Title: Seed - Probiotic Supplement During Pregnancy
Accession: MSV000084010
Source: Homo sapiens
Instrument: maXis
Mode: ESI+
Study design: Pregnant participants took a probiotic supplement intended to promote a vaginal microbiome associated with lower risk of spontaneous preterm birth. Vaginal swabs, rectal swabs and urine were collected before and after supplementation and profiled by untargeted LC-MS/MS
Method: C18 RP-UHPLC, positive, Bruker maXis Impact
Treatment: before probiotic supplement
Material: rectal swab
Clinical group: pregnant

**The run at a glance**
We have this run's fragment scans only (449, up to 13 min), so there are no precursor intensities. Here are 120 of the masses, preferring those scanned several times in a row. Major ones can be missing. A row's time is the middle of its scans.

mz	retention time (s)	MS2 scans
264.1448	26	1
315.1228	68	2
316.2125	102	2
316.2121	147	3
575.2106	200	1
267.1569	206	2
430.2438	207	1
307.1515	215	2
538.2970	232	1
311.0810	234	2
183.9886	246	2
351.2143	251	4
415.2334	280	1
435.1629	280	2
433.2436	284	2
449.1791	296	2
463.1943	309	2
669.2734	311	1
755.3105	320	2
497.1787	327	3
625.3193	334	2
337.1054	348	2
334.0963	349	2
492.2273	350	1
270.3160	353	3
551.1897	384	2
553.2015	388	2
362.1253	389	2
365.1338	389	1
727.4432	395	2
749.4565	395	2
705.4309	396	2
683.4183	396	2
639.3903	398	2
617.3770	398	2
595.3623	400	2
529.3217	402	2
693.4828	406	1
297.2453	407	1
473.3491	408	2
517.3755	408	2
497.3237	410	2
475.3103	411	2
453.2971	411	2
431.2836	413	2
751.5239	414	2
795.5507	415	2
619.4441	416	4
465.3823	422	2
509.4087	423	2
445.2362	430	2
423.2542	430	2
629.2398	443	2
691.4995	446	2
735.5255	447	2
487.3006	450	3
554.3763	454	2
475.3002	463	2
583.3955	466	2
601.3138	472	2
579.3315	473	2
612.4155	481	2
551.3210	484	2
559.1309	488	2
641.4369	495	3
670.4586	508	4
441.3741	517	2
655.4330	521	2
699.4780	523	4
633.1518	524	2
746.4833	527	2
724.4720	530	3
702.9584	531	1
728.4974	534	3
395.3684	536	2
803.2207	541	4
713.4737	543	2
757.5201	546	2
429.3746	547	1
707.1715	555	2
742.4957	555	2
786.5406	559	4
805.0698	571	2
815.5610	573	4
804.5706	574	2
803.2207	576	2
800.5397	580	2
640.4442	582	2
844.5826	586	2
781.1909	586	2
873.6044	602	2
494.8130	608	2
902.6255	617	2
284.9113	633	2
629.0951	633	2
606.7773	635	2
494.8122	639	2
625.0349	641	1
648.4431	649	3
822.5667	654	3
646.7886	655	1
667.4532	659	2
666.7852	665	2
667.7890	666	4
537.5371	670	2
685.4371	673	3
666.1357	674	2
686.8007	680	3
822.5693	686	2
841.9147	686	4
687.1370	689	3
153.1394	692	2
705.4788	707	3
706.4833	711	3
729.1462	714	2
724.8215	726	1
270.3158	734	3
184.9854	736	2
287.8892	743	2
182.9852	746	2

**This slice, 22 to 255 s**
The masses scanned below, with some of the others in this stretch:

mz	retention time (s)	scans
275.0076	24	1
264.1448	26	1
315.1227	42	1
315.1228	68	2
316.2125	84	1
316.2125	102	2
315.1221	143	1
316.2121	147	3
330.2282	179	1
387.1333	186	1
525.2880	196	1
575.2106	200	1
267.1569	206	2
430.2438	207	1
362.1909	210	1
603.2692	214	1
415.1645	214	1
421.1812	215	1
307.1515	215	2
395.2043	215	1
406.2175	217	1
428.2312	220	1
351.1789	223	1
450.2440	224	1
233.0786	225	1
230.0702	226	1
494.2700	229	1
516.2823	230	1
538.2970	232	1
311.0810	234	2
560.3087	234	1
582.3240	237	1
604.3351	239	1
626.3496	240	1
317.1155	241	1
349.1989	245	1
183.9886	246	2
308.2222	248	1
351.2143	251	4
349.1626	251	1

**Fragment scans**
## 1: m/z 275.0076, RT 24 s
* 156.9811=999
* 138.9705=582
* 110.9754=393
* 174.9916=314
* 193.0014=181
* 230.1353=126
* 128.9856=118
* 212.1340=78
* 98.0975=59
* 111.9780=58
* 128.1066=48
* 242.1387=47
Likely metal adduct ion. (p = 0.84)

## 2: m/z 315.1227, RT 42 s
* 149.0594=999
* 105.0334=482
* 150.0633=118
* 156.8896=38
[M+H]+ of C18H18O5; best candidate, uncertain: Diethylene glycol dibenzoate, O=C(OCCOCCOC(=O)c1ccccc1)c1ccccc1. (p = 0.69).
Structure candidates for C18H18O5 [M+H]+, most likely first: Diethylene glycol dibenzoate, O=C(OCCOCCOC(=O)c1ccccc1)c1ccccc1: 0.69; not listed: 0.31
Assigned peaks: m/z 105.0334 C7H5O+; m/z 149.0594 C9H9O2+

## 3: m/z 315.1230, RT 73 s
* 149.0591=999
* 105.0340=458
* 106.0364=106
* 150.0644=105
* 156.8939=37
[M+H]+ of C18H18O5; best candidate, uncertain: Diethylene glycol dibenzoate, O=C(OCCOCCOC(=O)c1ccccc1)c1ccccc1. (p = 0.69).
Structure candidates for C18H18O5 [M+H]+, most likely first: Diethylene glycol dibenzoate, O=C(OCCOCCOC(=O)c1ccccc1)c1ccccc1: 0.69; not listed: 0.31
Assigned peaks: m/z 105.0340 C7H5O+; m/z 149.0591 C9H9O2+

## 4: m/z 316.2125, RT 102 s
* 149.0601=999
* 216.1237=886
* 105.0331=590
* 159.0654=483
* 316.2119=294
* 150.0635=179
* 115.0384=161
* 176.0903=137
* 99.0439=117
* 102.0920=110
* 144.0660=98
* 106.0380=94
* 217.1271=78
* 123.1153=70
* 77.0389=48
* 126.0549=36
Tentatively COC(=O)CCC(=O)OCCN1C(C)(C)CC(O)CC1(C)C or a related isomer (C16H29NO5, [M+H]+). (p = 0.52).
Structure candidates for C16H29NO5 [M+H]+, most likely first: COC(=O)CCC(=O)OCCN1C(C)(C)CC(O)CC1(C)C: 0.41; C=C(CC(=O)OC)OOCCN1C(C)(C)CC(O)CC1(C)C: 0.07; COC(=O)CCC(=O)OCCN1C(C)(C)CCC(O)C1(C)C: 0.05; not listed: 0.47
Assigned peaks: m/z 77.0389 C6H5+; m/z 99.0439 C5H7O2+; m/z 102.0920 C5H12NO+; m/z 105.0331 C7H5O+; m/z 115.0384 C5H7O3+; m/z 123.1153 C9H15+; m/z 144.0660 C6H10NO3+; m/z 149.0601 C9H9O2+; m/z 159.0654 C7H11O4+; m/z 176.0903 C7H14NO4+; m/z 216.1237 C10H18NO4+; m/z 316.2119 C16H30NO5+ (precursor)

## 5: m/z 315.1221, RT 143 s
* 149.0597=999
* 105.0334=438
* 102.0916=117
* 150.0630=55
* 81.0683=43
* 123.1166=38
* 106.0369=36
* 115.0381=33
[M+H]+ of C18H18O5; best candidate, uncertain: Diethylene glycol dibenzoate, O=C(OCCOCCOC(=O)c1ccccc1)c1ccccc1. This scan alone may not settle the call. (p = 0.61).
Structure candidates for C18H18O5 [M+H]+, most likely first: Diethylene glycol dibenzoate, O=C(OCCOCCOC(=O)c1ccccc1)c1ccccc1: 0.61; not listed: 0.39
Assigned peaks: m/z 81.0683 C6H9+; m/z 105.0334 C7H5O+; m/z 149.0597 C9H9O2+

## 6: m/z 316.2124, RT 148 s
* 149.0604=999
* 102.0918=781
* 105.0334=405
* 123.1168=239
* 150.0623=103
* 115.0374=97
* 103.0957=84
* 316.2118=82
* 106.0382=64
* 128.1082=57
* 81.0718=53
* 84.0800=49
A weak lead: CAR 9:1;O, C16H29NO5, [M+H]+. This scan alone may not settle the call. (p = 0.60).
Assigned peaks: m/z 81.0718 C6H9+; m/z 84.0800 C5H10N+; m/z 102.0918 C5H12NO+; m/z 105.0334 C7H5O+; m/z 115.0374 C5H7O3+; m/z 123.1168 C9H15+; m/z 128.1082 C7H14NO+; m/z 149.0604 C9H9O2+; m/z 316.2118 C16H30NO5+ (precursor)

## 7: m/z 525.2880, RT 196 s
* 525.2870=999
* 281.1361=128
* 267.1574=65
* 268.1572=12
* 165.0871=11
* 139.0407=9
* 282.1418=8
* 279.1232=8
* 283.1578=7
Likely undecaethylene glycol, OCCOCCOCCOCCOCCOCCOCCOCCOCCOCCOCCO (C22H46O12, [M+Na]+). Another ion of the same compound would help confirm this. (p = 0.76).
Assigned peaks: m/z 139.0407 C7H7O3+; m/z 283.1578 C15H23O5+; m/z 525.2870 C22H46NaO12+ (precursor)

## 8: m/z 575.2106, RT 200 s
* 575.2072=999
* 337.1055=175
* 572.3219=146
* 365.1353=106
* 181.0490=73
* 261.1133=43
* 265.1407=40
Tentatively Lyoniside, COc1cc(C2c3c(cc(OC)c(O)c3OC)CC(CO)C2COC2OCC(O)C(O)C2O)cc(OC)c1O or a related isomer (C27H36O12, [M+Na]+). This scan alone may not settle the call. (p = 0.65).
Structure candidates for C27H36O12 [M+Na]+, most likely first: Lyoniside, COc1cc(C2c3c(cc(OC)c(O)c3OC)CC(CO)C2COC2OCC(O)C(O)C2O)cc(OC)c1O: 0.28; COc1cc(C2c3c(cc(OC)c(OC4OCC(O)C(O)C4O)c3OC)CC(CO)C2CO)cc(OC)c1O: 0.03; not listed: 0.69
Assigned peaks: m/z 265.1407 C13H22NaO4+; m/z 337.1055 C18H18NaO5+; m/z 365.1353 C20H22NaO5+; m/z 575.2072 C27H36NaO12+ (precursor)

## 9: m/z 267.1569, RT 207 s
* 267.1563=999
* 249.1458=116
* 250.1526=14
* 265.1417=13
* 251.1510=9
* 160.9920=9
Tentatively Brassylic acid, O=C(O)CCCCCCCCCCCC(=O)O or a related isomer (C13H24O4, [M+Na]+). (p = 0.54).
Structure candidates for C13H24O4 [M+Na]+, most likely first: Brassylic acid, O=C(O)CCCCCCCCCCCC(=O)O: 0.40; 7-Megastigmene-3,5,6,9-tetraol, CC(O)C=CC1(O)C(C)(C)CC(O)CC1(C)O: 0.03; not listed: 0.57
Assigned peaks: m/z 249.1458 C13H22NaO3+ loss of H2O; m/z 267.1563 C13H24NaO4+ (precursor)

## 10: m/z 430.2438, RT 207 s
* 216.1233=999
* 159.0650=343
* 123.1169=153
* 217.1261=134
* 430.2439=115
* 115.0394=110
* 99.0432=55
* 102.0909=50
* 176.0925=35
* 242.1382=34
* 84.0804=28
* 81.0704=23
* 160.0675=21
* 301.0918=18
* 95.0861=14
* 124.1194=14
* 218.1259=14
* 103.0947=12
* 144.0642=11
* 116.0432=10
Likely COC(=O)CCC(=O)OCCN1C(C)(C)CC(OC(=O)CCC(=O)OC)CC1(C)C (C21H35NO8, [M+H]+). (p = 0.78).
Structure candidates for C21H35NO8 [M+H]+, most likely first: COC(=O)CCC(=O)OCCN1C(C)(C)CC(OC(=O)CCC(=O)OC)CC1(C)C: 0.78; not listed: 0.22
Assigned peaks: m/z 99.0432 C5H7O2+; m/z 102.0909 C5H12NO+; m/z 115.0394 C5H7O3+ (piece *C(=O)CCC(=O)OC); m/z 123.1169 C9H15+; m/z 159.0650 C7H11O4+ (piece *CCOC(=O)CCC(=O)OC); m/z 216.1233 C10H18NO4+; m/z 430.2439 C21H36NO8+ (precursor)

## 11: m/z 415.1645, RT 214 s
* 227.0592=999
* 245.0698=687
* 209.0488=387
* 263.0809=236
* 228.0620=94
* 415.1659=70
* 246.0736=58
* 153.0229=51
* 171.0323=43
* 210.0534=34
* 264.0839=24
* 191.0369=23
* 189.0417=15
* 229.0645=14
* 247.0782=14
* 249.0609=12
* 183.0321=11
Likely calcium adduct ion: CaC18H31O8+. This scan alone may not settle the call. (p = 0.67)

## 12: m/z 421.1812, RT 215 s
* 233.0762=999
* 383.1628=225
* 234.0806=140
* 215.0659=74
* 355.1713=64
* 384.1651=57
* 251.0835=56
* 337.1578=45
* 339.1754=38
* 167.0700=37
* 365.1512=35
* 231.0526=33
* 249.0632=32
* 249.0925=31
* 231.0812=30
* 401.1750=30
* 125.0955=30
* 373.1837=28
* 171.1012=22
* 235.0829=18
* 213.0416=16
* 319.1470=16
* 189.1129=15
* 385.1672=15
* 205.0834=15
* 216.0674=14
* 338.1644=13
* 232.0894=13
Ranked ion formulas (unconfirmed): C21H29N2O5S+ 0.10.

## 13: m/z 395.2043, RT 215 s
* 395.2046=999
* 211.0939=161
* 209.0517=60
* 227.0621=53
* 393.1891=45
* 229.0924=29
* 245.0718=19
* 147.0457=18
Ion formula probably C19H32NaO7+.

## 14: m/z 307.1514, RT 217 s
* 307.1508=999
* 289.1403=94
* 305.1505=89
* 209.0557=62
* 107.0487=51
Ion formula probably C15H24NaO5+. (p = 0.62).
Assigned peaks: m/z 289.1403 C15H22NaO4+ loss of H2O; m/z 307.1508 C15H24NaO5+ (precursor)

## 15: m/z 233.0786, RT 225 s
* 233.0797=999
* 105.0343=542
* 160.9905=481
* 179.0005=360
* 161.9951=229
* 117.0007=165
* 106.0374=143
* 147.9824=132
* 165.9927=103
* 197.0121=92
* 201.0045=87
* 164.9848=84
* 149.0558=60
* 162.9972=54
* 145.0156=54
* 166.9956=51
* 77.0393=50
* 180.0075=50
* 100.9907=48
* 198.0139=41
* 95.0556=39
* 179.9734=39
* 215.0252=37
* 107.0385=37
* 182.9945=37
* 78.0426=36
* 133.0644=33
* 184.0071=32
[M+Na]+ of C11H14O4; best candidate, uncertain: 2-(2-Hydroxyethoxy)ethyl benzoate, O=C(OCCOCCO)c1ccccc1. Much of the strong signal is not assigned to this ion.

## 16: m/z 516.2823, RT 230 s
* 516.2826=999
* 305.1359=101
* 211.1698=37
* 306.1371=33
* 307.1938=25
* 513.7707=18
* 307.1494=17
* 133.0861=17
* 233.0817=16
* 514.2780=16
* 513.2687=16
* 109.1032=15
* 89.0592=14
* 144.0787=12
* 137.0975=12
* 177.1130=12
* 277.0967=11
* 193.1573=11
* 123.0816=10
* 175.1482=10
Low-mass fragments fit 109.1032 C8H13+, 89.0592 C4H9O2+.

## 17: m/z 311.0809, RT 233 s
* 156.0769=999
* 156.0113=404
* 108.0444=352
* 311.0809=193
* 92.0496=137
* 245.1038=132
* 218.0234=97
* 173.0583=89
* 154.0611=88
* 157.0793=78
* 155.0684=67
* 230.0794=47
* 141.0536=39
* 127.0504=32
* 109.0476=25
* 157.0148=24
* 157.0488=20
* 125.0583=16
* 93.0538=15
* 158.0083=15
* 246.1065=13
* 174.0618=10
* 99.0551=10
Likely Sulfadimethoxine, COc1cc(NS(=O)(=O)c2ccc(N)cc2)nc(OC)n1 (C12H14N4O4S, [M+H]+). (p = 0.79).
Structure candidates for C12H14N4O4S [M+H]+, most likely first: Sulfadimethoxine, COc1cc(NS(=O)(=O)c2ccc(N)cc2)nc(OC)n1: 0.79; sulphamoprine, COc1cc(OC)nc(NS(=O)(=O)c2ccc(N)cc2)n1: 0.09; Sulfadoxine, COc1ncnc(NS(=O)(=O)c2ccc(N)cc2)c1OC: 0.05; not listed: 0.07
Assigned peaks: m/z 92.0496 C6H6N+ (piece *c1ccc(N)cc1); m/z 108.0444 C6H6NO+; m/z 154.0611 C6H8N3O2+ (piece *Nc1cc(OC)nc(OC)n1); m/z 156.0113 C6H6NO2S+ (piece *S(=O)(=O)c1ccc(N)cc1); m/z 156.0769 C6H10N3O2+ (piece *Nc1cc(OC)nc(OC)n1); m/z 218.0234 C6H8N3O4S+ (piece *S(=O)(=O)Nc1cc(OC)nc(OC)n1); m/z 245.1038 C12H13N4O2+ loss of H2O2S; m/z 311.0809 C12H15N4O4S+ (precursor)

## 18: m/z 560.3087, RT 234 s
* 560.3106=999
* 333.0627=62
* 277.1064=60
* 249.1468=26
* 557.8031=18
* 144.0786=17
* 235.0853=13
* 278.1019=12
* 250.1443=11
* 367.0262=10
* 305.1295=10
Ion formula probably C27H46NO11+. This scan alone may not settle the call. (p = 0.77).
Assigned peaks: m/z 249.1468 C15H21O3+; m/z 250.1443 C14H20NO3+; m/z 277.1064 C15H17O5+; m/z 278.1019 C14H16NO5+; m/z 305.1295 C24H17+; m/z 560.3106 C27H46NO11+ (precursor)

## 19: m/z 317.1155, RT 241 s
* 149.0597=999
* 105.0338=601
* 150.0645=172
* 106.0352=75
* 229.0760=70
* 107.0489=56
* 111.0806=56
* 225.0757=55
C15H22ClO5+; most likely C15H21ClO5 as [M+H]+. No structure assigned. This scan alone may not settle the call. (p = 0.75).
Structure candidates for C15H21ClO5 [M+H]+, most likely first: 2-[2-[2-(2-chloroethoxy)ethoxy]ethoxy]ethyl benzoate, O=C(OCCOCCOCCOCCCl)c1ccccc1 (in silico): 0.10; not listed: 0.90
Assigned peaks: m/z 105.0338 C7H5O+; m/z 107.0489 C7H7O+; m/z 111.0806 C7H11O+; m/z 149.0597 C9H9O2+; m/z 225.0757 C11H13O5+ loss of C4H9Cl

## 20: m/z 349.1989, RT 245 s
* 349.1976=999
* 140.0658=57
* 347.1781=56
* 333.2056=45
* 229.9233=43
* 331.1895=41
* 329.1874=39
Ion formula probably C18H30NaO5+. Another ion of the same compound would help confirm this.

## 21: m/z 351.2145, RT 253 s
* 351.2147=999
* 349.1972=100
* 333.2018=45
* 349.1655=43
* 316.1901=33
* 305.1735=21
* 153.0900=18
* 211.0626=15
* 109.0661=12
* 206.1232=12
C18H32NaO5+; most likely C18H32O5 as [M+Na]+. No structure assigned.

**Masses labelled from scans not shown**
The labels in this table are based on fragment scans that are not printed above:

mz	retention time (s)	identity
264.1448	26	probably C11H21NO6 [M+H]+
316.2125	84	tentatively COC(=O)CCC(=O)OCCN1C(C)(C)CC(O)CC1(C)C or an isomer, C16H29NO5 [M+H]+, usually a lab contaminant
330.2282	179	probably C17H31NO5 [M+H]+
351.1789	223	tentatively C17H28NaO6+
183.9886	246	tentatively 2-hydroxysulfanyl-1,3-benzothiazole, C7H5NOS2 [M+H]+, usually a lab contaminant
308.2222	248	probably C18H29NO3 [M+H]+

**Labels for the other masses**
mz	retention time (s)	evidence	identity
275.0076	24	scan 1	probably a metal adduct ion
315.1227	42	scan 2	tentatively Diethylene glycol dibenzoate, C18H18O5 [M+H]+, usually a lab contaminant
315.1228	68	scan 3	tentatively Diethylene glycol dibenzoate, C18H18O5 [M+H]+, usually a lab contaminant
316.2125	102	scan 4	tentatively COC(=O)CCC(=O)OCCN1C(C)(C)CC(O)CC1(C)C or an isomer, C16H29NO5 [M+H]+, usually a lab contaminant
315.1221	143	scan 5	tentatively Diethylene glycol dibenzoate, C18H18O5 [M+H]+, usually a lab contaminant
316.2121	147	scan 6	tentatively CAR 9:1;O, C16H29NO5 [M+H]+
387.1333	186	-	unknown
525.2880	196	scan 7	likely undecaethylene glycol, C22H46O12 [M+Na]+, usually a lab contaminant
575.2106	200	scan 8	tentatively Lyoniside or an isomer, C27H36O12 [M+Na]+
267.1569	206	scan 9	tentatively Brassylic acid or an isomer, C13H24O4 [M+Na]+, usually a lab contaminant
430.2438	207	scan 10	likely COC(=O)CCC(=O)OCCN1C(C)(C)CC(OC(=O)CCC(=O)OC)CC1(C)C, C21H35NO8 [M+H]+, usually a lab contaminant
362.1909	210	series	probably an ethoxylated polymer, one of a series 44.026 Da apart in neutral mass
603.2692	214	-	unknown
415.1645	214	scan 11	probably a calcium adduct ion
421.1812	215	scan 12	unknown
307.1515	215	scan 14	tentatively C15H24NaO5+
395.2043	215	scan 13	tentatively C19H32NaO7+
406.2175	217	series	probably an ethoxylated polymer, one of a series 44.026 Da apart in neutral mass
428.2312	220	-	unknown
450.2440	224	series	probably an ethoxylated polymer, one of a series 44.026 Da apart in neutral mass
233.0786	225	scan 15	tentatively 2-(2-Hydroxyethoxy)ethyl benzoate, C11H14O4 [M+Na]+ (the spectrum may be mixed), usually a lab contaminant
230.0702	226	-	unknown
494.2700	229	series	probably an ethoxylated polymer, one of a series 44.026 Da apart in neutral mass
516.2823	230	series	probably an ethoxylated polymer, one of a series 44.026 Da apart in neutral mass
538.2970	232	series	probably an ethoxylated polymer, one of a series 44.026 Da apart in neutral mass
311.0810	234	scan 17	likely Sulfadimethoxine, C12H14N4O4S [M+H]+, often an added standard
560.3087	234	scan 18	tentatively C27H46NO11+, in a PEG-type series, so probably a contaminant
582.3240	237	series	probably an ethoxylated polymer, one of a series 44.026 Da apart in neutral mass
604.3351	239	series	probably an ethoxylated polymer, one of a series 44.026 Da apart in neutral mass
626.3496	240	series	probably an ethoxylated polymer, one of a series 44.026 Da apart in neutral mass
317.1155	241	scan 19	probably C15H21ClO5 [M+H]+
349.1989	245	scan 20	tentatively C18H30NaO5+
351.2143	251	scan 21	probably C18H32O5 [M+Na]+
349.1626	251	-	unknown